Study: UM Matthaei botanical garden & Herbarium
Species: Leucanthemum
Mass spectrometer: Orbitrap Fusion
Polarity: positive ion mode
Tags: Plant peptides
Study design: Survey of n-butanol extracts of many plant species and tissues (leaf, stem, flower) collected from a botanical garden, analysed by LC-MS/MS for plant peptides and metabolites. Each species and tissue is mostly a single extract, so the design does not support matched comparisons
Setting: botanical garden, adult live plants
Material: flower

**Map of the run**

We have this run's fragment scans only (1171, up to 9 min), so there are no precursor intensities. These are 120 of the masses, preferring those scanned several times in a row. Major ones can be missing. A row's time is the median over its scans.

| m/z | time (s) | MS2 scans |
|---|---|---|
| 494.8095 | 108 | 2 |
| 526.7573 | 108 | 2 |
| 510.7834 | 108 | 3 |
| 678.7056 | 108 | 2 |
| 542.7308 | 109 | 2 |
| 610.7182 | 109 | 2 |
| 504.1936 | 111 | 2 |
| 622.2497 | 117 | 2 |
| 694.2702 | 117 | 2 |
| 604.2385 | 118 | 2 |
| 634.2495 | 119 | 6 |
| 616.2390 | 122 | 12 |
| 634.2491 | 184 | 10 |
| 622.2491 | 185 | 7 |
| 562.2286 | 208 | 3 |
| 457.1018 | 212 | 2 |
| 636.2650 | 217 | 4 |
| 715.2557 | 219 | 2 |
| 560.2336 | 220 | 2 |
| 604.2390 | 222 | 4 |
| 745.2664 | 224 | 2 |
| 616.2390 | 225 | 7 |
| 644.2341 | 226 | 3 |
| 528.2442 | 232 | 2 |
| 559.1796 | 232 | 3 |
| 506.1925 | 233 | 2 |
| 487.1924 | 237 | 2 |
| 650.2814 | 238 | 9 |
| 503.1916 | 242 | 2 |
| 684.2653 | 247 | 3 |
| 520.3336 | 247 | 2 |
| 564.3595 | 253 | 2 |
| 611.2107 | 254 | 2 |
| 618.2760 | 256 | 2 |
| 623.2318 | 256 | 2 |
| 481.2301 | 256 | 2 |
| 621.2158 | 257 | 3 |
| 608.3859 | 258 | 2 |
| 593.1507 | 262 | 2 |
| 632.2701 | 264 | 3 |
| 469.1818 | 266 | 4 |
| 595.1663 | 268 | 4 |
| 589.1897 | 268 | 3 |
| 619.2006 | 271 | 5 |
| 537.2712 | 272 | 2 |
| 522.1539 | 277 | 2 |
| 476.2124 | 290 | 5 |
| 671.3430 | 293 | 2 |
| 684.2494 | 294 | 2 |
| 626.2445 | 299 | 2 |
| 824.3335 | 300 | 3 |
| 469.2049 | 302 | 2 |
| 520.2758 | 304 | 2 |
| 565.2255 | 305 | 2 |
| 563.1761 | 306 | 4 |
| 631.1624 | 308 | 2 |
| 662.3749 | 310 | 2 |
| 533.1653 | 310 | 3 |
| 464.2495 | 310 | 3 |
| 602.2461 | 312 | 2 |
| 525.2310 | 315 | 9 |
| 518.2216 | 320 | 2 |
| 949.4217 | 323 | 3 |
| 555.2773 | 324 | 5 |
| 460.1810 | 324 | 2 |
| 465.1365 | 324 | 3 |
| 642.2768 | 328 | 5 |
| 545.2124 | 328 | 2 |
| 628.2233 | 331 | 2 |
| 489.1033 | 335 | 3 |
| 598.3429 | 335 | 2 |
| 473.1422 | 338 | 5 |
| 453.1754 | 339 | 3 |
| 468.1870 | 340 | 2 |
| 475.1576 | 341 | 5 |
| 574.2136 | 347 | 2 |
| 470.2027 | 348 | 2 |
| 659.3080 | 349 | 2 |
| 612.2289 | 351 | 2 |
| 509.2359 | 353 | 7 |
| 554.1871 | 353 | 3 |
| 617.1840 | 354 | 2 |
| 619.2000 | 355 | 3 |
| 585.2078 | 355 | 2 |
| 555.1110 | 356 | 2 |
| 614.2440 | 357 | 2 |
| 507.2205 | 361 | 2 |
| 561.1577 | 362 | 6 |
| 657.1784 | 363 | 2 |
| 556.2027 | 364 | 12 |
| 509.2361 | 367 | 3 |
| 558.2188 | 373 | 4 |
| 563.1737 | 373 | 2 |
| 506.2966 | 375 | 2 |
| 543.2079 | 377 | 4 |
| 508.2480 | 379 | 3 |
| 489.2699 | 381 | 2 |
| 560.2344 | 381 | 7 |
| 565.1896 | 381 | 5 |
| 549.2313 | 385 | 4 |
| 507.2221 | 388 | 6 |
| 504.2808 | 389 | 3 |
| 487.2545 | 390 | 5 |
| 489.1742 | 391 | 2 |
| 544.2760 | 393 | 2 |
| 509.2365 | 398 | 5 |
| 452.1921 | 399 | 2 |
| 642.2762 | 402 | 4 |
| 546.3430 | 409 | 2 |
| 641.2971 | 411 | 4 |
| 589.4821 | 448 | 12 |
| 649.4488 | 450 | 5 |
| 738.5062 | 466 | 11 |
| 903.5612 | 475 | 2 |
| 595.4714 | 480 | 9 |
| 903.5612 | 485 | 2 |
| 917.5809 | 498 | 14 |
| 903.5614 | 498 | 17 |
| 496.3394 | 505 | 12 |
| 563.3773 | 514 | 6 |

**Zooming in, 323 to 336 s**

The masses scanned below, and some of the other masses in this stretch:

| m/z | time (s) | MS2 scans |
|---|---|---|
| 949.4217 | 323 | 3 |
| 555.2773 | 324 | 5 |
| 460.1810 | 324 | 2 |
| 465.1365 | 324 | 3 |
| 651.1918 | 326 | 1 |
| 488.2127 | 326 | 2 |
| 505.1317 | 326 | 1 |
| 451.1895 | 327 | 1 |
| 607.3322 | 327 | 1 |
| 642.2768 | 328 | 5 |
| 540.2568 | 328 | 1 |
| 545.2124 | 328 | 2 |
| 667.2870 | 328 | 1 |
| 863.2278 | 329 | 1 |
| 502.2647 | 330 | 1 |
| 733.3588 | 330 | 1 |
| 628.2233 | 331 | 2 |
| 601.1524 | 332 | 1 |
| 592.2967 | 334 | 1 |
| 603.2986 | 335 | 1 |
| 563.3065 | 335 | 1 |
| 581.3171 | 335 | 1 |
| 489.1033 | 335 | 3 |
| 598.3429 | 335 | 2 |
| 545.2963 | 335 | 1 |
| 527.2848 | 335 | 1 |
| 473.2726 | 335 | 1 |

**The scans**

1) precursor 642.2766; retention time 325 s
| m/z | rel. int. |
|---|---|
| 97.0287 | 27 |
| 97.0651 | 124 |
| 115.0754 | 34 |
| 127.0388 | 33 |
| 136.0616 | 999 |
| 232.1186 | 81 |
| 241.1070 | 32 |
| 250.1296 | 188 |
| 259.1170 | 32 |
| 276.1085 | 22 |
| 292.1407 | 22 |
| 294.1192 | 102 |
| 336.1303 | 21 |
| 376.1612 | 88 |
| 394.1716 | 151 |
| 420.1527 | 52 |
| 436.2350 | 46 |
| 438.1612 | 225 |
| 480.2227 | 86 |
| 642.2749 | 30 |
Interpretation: Ion formula probably C30H44NO14+. This scan alone may not settle the call.
Annotated peaks: 97.0651 = C6H9O+; 232.1186 = C10H18NO5+; 250.1296 = C10H20NO6+; 294.1192 = C11H20NO8+; 376.1612 = C16H26NO9+; 394.1716 = C16H28NO10+; 420.1527 = C17H26NO11+; 436.2350 = C23H34NO7+; 438.1612 = C17H28NO12+; 480.2227 = C24H34NO9+ (C6H10O5 lost); 642.2749 = C30H44NO14+ (precursor)

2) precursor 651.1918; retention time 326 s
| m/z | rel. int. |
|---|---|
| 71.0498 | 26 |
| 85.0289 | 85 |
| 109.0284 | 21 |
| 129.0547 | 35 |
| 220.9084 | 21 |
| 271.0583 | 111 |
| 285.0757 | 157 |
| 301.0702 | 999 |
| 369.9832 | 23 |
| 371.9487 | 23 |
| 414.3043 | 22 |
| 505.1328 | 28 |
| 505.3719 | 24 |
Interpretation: Composition C30H35O16+; not identified further.
Annotated peaks: 85.0289 = C4H5O2+; 271.0583 = C15H11O5+; 285.0757 = C16H13O5+; 301.0702 = C16H13O6+

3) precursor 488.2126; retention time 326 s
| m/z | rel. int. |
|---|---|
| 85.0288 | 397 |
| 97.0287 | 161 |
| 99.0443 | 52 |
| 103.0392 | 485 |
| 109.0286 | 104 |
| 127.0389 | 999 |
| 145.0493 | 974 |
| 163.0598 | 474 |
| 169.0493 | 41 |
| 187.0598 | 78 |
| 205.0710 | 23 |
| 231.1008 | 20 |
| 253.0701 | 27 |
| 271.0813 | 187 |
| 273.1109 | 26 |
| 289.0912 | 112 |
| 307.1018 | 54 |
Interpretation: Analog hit: 2-(hydroxymethyl)-6-[[3,4,5-trihydroxy-6-(4-prop-2-enylphenoxy)oxan-2-yl]methoxy]oxane-3,4,5-triol | C=CCc1ccc(OC2OC(COC3OC(CO)C(O)C(O)C3O)C(O)C(O)C2O)cc1 | [M+NH4]+ | delta +12.0000 | +C. Likely C22H30O11, observed as [M+NH4]+. The scaffold is a hypothesis.
Annotated peaks: 85.0288 = C4H5O2+; 97.0287 = C5H5O2+; 99.0443 = C5H7O2+; 103.0392 = C4H7O3+; 109.0286 = C6H5O2+; 127.0389 = C6H7O3+; 145.0493 = C6H9O4+; 163.0598 = C6H11O5+; 253.0701 = C12H13O6+; 271.0813 = C12H15O7+; 289.0912 = C12H17O8+ (C10H17NO3 lost)

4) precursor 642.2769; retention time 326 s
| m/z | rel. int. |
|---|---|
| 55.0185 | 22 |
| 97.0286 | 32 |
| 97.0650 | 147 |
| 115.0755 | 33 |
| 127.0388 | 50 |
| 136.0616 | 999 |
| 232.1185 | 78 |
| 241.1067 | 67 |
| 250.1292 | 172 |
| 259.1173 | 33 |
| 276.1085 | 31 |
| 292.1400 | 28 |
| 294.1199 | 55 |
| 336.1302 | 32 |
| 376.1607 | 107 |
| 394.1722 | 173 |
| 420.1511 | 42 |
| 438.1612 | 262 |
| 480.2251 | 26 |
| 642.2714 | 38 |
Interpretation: Ion formula probably C30H44NO14+. This scan alone may not settle the call.
Annotated peaks: 97.0650 = C6H9O+; 127.0388 = C6H7O3+; 232.1185 = C10H18NO5+; 241.1067 = C12H17O5+; 250.1292 = C10H20NO6+; 294.1199 = C11H20NO8+; 376.1607 = C16H26NO9+; 394.1722 = C16H28NO10+; 420.1511 = C17H26NO11+; 438.1612 = C17H28NO12+; 642.2714 = C30H44NO14+ (precursor)

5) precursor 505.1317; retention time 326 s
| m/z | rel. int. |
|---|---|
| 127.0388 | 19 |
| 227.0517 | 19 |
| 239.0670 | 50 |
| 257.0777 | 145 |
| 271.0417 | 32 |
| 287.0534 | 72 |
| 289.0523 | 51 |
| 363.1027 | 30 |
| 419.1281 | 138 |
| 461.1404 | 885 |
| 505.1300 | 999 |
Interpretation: Likely formula C22H26O12 ([M+Na]+, ion C22H26NaO12+).
Annotated peaks: 239.0670 = C13H12NaO3+; 257.0777 = C13H14NaO4+; 289.0523 = C9H14NaO9+; 461.1404 = C21H26NaO10+ (CO2 lost); 505.1300 = C22H26NaO12+ (precursor)

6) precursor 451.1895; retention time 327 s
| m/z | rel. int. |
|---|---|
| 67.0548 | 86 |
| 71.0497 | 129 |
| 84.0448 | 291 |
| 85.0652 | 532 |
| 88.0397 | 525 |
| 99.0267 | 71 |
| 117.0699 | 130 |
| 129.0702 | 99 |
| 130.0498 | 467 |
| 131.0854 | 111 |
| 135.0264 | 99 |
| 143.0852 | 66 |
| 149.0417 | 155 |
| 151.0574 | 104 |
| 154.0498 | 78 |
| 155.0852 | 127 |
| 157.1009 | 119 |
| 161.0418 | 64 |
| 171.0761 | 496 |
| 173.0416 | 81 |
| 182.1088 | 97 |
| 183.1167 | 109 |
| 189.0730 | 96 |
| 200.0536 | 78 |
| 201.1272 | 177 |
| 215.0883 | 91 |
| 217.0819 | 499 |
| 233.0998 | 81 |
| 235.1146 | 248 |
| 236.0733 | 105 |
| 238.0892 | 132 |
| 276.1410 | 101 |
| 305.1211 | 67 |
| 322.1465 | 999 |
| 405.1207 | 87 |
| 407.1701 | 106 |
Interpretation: Neutral losses: C5H7NO3 to 322.1465. Small ions: 157.1009 C12H13+, 155.0852 C12H11+, 143.0852 C11H11+, 131.0854 C10H11+, 130.0498 C5H8NO3+, 129.0702 C10H9+, 117.0699 C9H9+, 88.0397 C3H6NO2+, 84.0448 C4H6NO+, 67.0548 C5H7+. Often a marker: 84.0448 (glutamate or glutamine fragment); isomers are possible. Tentative formulas, best first: C22H31N2O6S+, score 0.15.

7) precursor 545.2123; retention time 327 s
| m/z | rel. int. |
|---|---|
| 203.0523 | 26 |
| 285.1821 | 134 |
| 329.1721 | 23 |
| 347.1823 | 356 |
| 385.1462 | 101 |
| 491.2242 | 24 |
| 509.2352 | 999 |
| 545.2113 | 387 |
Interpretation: Ion formula probably C24H39ClNaO10+.
Annotated peaks: 285.1821 = C17H26NaO2+; 347.1823 = C18H28NaO5+ (C6H11ClO5 lost); 385.1462 = C16H26NaO9+ (C8H13ClO lost); 509.2352 = C24H38NaO10+ (HCl lost); 545.2113 = C24H39ClNaO10+ (precursor)

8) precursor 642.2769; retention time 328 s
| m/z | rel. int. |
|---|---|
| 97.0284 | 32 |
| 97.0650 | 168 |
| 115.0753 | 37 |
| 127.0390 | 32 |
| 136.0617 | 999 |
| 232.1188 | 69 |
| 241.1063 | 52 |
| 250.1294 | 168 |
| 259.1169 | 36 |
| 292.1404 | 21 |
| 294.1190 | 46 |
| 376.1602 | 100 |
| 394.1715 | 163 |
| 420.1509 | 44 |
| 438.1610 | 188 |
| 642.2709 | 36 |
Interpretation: Tentative formulas, best first: C30H44NO14+, score 0.28.

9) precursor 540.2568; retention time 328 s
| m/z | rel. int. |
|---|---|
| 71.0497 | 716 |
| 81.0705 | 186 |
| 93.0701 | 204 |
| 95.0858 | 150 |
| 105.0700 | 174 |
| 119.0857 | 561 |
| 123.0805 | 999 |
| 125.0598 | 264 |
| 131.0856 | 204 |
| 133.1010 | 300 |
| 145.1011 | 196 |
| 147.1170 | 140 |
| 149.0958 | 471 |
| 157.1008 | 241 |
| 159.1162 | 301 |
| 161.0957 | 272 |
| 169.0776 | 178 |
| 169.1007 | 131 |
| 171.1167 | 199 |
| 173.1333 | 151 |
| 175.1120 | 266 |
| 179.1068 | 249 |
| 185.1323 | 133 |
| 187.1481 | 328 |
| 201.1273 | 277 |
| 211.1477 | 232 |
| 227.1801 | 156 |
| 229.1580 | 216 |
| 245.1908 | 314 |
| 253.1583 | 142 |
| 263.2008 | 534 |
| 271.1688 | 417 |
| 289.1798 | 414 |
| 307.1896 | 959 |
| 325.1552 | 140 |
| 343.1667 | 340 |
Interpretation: Small ions: 173.1333 C13H17+, 171.1167 C13H15+, 157.1008 C12H13+, 147.1170 C11H15+, 145.1011 C11H13+, 133.1010 C10H13+, 131.0856 C10H11+, 119.0857 C9H11+, 105.0700 C8H9+, 95.0858 C7H11+, 93.0701 C7H9+, 81.0705 C6H9+. Tentative formulas, best first: C23H43NO11P+, score 0.15.

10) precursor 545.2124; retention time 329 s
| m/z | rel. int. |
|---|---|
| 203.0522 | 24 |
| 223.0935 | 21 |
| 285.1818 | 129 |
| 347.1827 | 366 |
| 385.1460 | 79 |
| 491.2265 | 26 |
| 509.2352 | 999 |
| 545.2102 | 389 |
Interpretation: Ion formula probably C24H39ClNaO10+.
Annotated peaks: 285.1818 = C17H26NaO2+; 347.1827 = C18H28NaO5+ (C6H11ClO5 lost); 385.1460 = C16H26NaO9+ (C8H13ClO lost); 509.2352 = C24H38NaO10+ (HCl lost); 545.2102 = C24H39ClNaO10+ (precursor)

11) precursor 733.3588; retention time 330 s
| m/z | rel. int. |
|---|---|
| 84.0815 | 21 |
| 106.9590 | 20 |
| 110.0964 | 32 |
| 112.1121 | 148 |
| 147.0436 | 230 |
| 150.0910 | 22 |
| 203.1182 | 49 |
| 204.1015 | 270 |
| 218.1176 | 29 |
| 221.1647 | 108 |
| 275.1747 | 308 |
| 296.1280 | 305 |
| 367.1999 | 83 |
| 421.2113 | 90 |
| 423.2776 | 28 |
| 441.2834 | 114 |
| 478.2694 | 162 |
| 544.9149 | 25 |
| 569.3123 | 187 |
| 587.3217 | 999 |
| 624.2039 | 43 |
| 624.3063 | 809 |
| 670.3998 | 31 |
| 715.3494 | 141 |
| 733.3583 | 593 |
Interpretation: Neutral losses: H2O to 715.3494. Small ions: 112.1121 C7H14N+.

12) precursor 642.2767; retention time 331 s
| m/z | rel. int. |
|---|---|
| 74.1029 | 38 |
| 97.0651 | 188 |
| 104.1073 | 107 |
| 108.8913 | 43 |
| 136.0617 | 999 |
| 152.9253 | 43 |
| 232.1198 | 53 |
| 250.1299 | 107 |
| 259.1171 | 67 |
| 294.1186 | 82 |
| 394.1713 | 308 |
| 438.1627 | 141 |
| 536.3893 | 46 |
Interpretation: Ion formula probably C28H45NNaO14+. This ion alone may not settle the call.
Annotated peaks: 97.0651 = C6H9O+; 104.1073 = C5H14NO+; 136.0617 = C4H10NO4+; 232.1198 = C10H18NO5+; 250.1299 = C10H20NO6+; 294.1186 = C11H20NO8+; 438.1627 = C17H28NO12+

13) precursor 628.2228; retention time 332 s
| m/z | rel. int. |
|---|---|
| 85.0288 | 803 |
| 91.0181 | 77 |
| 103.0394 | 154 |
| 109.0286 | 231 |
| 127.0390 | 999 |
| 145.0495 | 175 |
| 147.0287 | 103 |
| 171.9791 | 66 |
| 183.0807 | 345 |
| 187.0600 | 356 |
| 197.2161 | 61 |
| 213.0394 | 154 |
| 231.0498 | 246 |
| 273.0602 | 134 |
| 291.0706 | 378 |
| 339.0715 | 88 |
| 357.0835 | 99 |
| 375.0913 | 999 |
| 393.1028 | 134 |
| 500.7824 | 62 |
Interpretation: Likely formula C28H34O15 ([M+NH4]+, ion C28H38NO15+).
Annotated peaks: 85.0288 = C4H5O2+; 103.0394 = C4H7O3+; 109.0286 = C6H5O2+; 127.0390 = C6H7O3+; 145.0495 = C6H9O4+; 147.0287 = C5H7O5+; 183.0807 = C13H11O+; 187.0600 = C8H11O5+; 213.0394 = C9H9O6+; 231.0498 = C9H11O7+; 273.0602 = C11H13O8+; 291.0706 = C11H15O9+; 339.0715 = C15H15O9+; 357.0835 = C15H17O10+; 375.0913 = C15H19O11+; 393.1028 = C15H21O12+

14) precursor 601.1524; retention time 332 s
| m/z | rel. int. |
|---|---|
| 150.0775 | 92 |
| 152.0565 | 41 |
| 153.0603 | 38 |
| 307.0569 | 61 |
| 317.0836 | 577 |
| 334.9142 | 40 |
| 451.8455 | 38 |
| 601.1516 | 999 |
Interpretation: Composition C27H30NaO14+; not identified further.
Structure candidates for C27H30O14 [M+Na]+, most likely first: 20% COc1cc2c(=O)c(-c3ccc(O)cc3)coc2cc1OC1OC(CO)C(O)C(O)C1OC1OCC(O)C(O)C1O; 8% COc1ccc(-c2coc3cc(OC4OC(COC5OCC(O)C(O)C5O)C(O)C(O)C4O)cc(O)c3c2=O)cc1; 8% O=c1c(-c2ccc(O)c(CO)c2)coc2cc(OC3OC(COC4OCC(O)C(O)C4O)C(O)C(O)C3O)ccc12; 6% Acacetin 7-[apiosyl(1->6)-glucoside], COc1ccc(-c2cc(=O)c3c(O)cc(OC4OC(COC5OCC(O)(CO)C5O)C(O)C(O)C4O)cc3o2)cc1; 58% other

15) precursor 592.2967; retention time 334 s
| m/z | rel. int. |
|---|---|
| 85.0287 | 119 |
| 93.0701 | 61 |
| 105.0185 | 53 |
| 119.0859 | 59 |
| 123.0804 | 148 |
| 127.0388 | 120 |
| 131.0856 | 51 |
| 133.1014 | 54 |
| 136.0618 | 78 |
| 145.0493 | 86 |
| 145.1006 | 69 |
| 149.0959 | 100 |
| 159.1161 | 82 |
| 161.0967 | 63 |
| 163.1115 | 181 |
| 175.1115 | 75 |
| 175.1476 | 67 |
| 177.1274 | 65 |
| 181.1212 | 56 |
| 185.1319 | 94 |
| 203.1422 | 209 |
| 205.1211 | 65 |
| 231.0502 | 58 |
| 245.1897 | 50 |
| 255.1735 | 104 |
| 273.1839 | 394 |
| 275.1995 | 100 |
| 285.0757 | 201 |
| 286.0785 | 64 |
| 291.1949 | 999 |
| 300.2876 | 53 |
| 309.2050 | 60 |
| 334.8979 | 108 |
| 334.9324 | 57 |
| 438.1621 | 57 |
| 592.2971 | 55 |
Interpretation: Likely formula C27H42O13 ([M+NH4]+, ion C27H46NO13+).
Annotated peaks: 85.0287 = C4H5O2+; 93.0701 = C7H9+; 105.0185 = C3H5O4+; 119.0859 = C9H11+; 123.0804 = C8H11O+; 127.0388 = C6H7O3+; 131.0856 = C10H11+; 133.1014 = C10H13+; 145.0493 = C6H9O4+; 145.1006 = C11H13+; 149.0959 = C10H13O+; 159.1161 = C12H15+; 161.0967 = C11H13O+; 163.1115 = C11H15O+; 175.1115 = C12H15O+; 175.1476 = C13H19+; 177.1274 = C12H17O+; 181.1212 = C11H17O2+; 185.1319 = C14H17+; 203.1422 = C14H19O+; 205.1211 = C13H17O2+; 231.0502 = C9H11O7+; 245.1897 = C17H25O+; 255.1735 = C18H23O+; 273.1839 = C18H25O2+; 275.1995 = C18H27O2+; 285.0757 = C16H13O5+; 291.1949 = C18H27O3+; 309.2050 = C18H29O4+; 438.1621 = C17H28NO12+ (C10H18O lost); 592.2971 = C27H46NO13+ (precursor)

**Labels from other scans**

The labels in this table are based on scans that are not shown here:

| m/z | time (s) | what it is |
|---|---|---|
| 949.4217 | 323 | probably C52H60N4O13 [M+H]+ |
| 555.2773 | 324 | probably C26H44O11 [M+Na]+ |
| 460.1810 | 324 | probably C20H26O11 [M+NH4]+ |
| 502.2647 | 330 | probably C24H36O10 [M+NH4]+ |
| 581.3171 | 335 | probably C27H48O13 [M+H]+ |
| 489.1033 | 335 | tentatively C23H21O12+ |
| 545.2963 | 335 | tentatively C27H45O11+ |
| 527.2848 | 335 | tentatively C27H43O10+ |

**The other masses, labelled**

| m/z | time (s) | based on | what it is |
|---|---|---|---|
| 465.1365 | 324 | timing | probably [M+Na]+ of the molecule that gives 460.1810 (C20H26O11) |
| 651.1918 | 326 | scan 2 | C30H35O16+ |
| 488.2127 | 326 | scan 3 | probably C22H30O11 [M+NH4]+ |
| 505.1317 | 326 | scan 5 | probably C22H26O12 [M+Na]+ |
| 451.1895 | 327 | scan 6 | unknown |
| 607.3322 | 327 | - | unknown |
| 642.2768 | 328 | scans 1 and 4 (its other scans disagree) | tentatively C30H44NO14+ |
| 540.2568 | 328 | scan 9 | unknown |
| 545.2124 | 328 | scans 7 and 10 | tentatively C24H39ClNaO10+ |
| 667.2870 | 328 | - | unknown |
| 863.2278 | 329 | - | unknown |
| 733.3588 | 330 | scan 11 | unknown |
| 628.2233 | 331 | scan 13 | probably C28H34O15 [M+NH4]+ |
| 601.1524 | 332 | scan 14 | C27H30NaO14+ |
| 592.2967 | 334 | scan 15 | probably C27H42O13 [M+NH4]+ |
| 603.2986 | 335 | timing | probably [M+Na]+ of the molecule that gives 581.3171 (C27H48O13) |
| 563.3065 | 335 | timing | probably [M+H-H2O]+ of the molecule that gives 581.3171 (C27H48O13) |
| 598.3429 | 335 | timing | probably [M+NH4]+ of the molecule that gives 581.3171 (C27H48O13) |
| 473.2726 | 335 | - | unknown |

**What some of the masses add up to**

- At 324 s, 2 masses probably come from one molecule, C20H26O11: 460.1810 [M+NH4]+ and 465.1365 [M+Na]+.
- At 335 s, 4 masses probably come from one molecule, C27H48O13: 581.3171 [M+H]+, 603.2986 [M+Na]+, 598.3429 [M+NH4]+ and 563.3065 [M+H-H2O]+.